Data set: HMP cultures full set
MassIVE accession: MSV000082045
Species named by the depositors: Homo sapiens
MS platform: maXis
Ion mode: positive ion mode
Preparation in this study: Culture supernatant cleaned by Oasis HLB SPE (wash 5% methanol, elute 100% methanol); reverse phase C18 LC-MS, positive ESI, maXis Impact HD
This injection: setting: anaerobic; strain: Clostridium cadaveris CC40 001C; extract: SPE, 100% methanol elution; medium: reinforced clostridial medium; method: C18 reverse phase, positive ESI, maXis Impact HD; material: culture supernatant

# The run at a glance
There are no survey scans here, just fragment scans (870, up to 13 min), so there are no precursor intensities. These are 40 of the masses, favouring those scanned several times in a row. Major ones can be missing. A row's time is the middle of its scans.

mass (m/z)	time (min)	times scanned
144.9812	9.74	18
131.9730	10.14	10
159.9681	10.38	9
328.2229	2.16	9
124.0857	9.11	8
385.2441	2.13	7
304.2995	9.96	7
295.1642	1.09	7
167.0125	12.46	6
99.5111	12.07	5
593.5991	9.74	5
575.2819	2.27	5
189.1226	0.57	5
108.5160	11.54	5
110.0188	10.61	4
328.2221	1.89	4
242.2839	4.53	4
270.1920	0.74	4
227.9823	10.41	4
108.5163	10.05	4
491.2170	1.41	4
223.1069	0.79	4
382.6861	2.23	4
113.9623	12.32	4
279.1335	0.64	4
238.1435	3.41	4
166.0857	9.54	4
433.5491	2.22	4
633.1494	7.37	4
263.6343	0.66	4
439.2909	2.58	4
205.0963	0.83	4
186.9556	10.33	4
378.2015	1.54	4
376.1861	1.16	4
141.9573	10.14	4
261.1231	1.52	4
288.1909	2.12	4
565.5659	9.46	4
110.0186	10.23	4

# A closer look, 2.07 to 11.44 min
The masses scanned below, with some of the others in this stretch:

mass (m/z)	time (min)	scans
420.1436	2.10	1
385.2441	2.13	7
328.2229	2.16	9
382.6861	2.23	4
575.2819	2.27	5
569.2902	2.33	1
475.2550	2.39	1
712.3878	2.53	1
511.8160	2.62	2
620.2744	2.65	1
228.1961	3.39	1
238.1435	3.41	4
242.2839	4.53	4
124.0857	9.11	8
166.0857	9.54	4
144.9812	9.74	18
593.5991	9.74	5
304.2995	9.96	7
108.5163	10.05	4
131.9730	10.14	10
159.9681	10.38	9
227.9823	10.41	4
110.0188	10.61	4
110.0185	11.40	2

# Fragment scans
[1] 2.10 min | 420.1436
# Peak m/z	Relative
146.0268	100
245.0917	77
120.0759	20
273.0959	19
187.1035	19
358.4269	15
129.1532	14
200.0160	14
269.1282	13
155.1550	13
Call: Low-mass fragments fit 155.1550 C9H19N2+. No formula scored well. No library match.

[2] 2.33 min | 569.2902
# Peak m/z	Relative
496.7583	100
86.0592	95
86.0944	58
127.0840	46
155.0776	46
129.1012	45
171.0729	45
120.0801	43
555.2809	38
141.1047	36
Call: Low-mass fragments fit 120.0801 C8H10N+, 86.0592 C4H8NO+. No formula scored well. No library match.

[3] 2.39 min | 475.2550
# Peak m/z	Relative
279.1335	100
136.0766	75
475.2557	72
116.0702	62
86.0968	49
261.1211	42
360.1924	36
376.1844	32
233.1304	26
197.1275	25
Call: Likely formula C24H34N4O6 ([M+H]+, ion C24H35N4O6+). A better scan would help confirm this. (p = 0.91).
Candidates for C24H34N4O6 [M+H]+, with the chance of each: CC(C)C(N)C(=O)N1CCCC1C(=O)NC(Cc1ccc(O)cc1)C(=O)N1CCCC1C(=O)O (in silico), p=11%; none of these, p=89%
Peak formulas, by exact mass: m/z 86.0968 C5H12N+; m/z 116.0702 C5H10NO2+; m/z 197.1275 C10H17N2O2+; m/z 233.1304 C18H17+; m/z 261.1211 C14H17N2O3+; m/z 279.1335 C14H19N2O4+; m/z 360.1924 C19H26N3O4+; m/z 376.1844 C19H26N3O5+; m/z 475.2557 precursor

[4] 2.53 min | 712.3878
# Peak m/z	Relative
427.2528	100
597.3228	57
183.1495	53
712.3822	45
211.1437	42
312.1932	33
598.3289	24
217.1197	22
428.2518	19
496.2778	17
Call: Best ion formula, uncertain: C32H54N7O11+. (p = 0.59).
Peak formulas, by exact mass: m/z 183.1495 C10H19N2O+; m/z 211.1437 C11H19N2O2+; m/z 217.1197 C10H13N6+; m/z 496.2778 C23H38N5O7+; m/z 712.3822 precursor

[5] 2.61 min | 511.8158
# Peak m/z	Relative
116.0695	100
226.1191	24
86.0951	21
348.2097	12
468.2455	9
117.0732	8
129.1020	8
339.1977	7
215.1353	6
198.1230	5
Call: Low-mass fragments fit 116.0695 C5H10NO2+, 86.0951 C5H12N+. No formula scored well. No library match.

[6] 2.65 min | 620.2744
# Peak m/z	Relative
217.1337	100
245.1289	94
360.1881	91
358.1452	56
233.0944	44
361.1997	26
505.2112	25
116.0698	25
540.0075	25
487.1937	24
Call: Likely formula C29H41N5O8S ([M+H]+, ion C29H42N5O8S+). A better scan would help confirm this. (p = 0.91).
Candidates for C29H41N5O8S [M+H]+, with the chance of each: CSCCC(NC(=O)C(N)CCC(=O)O)C(=O)N1CCCC1C(=O)NC(Cc1ccccc1)C(=O)N1CCCC1C(=O)O (in silico), p=21%; none of these, p=79%
Peak formulas, by exact mass: m/z 116.0698 C5H10NO2+; m/z 217.1337 C13H17N2O+; m/z 245.1289 C14H17N2O2+; m/z 358.1452 C20H24NO3S+; m/z 505.2112 C24H33N4O6S+

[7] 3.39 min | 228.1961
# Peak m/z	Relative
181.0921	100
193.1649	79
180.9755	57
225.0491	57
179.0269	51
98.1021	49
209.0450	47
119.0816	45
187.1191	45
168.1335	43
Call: Best ion formula, uncertain: C13H26NO2+. Much of the strong signal is not assigned to this ion.

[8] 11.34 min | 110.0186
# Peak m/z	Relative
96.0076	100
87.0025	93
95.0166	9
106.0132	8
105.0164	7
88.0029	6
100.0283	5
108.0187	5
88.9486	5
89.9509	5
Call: Likely inorganic or metal-containing ion. A better scan would help confirm this. (p = 0.78)

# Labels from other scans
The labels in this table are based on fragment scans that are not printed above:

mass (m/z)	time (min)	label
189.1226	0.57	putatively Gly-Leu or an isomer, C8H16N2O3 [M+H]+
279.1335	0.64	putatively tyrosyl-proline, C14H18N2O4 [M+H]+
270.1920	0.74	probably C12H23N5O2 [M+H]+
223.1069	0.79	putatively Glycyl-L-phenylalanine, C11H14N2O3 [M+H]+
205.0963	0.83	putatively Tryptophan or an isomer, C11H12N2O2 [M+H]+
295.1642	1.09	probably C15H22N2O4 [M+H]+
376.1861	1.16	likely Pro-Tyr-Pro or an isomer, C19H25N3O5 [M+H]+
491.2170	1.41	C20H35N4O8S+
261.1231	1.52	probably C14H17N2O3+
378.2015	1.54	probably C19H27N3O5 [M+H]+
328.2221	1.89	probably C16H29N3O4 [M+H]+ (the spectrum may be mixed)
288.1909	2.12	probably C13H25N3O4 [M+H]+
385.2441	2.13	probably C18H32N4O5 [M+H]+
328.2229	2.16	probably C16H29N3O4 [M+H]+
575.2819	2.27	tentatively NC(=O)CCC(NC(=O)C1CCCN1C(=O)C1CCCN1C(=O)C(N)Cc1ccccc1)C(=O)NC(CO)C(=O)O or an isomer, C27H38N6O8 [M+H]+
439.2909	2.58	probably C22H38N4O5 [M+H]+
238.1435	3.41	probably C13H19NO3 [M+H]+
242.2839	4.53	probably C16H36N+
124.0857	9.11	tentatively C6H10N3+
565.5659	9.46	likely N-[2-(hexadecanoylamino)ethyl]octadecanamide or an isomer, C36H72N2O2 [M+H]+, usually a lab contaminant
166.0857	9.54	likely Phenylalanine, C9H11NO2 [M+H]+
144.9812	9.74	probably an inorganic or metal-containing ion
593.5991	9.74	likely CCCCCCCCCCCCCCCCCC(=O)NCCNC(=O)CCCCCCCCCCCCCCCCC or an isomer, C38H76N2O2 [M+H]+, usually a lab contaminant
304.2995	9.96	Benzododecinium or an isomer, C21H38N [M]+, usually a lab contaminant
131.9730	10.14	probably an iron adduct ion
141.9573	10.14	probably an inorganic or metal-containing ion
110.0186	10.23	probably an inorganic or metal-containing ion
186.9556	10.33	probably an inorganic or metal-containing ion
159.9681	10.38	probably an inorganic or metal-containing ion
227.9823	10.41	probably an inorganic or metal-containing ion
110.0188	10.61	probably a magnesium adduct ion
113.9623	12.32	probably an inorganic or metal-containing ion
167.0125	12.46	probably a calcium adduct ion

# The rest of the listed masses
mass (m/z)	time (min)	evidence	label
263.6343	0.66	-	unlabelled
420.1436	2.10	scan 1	unlabelled
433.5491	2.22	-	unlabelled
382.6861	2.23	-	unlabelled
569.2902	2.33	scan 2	unlabelled
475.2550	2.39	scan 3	probably C24H34N4O6 [M+H]+
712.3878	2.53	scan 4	tentatively C32H54N7O11+
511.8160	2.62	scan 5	unlabelled
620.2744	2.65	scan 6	probably C29H41N5O8S [M+H]+
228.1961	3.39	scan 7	tentatively C13H26NO2+ (the spectrum may be mixed)
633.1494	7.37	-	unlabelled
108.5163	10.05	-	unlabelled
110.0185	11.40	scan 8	probably an inorganic or metal-containing ion
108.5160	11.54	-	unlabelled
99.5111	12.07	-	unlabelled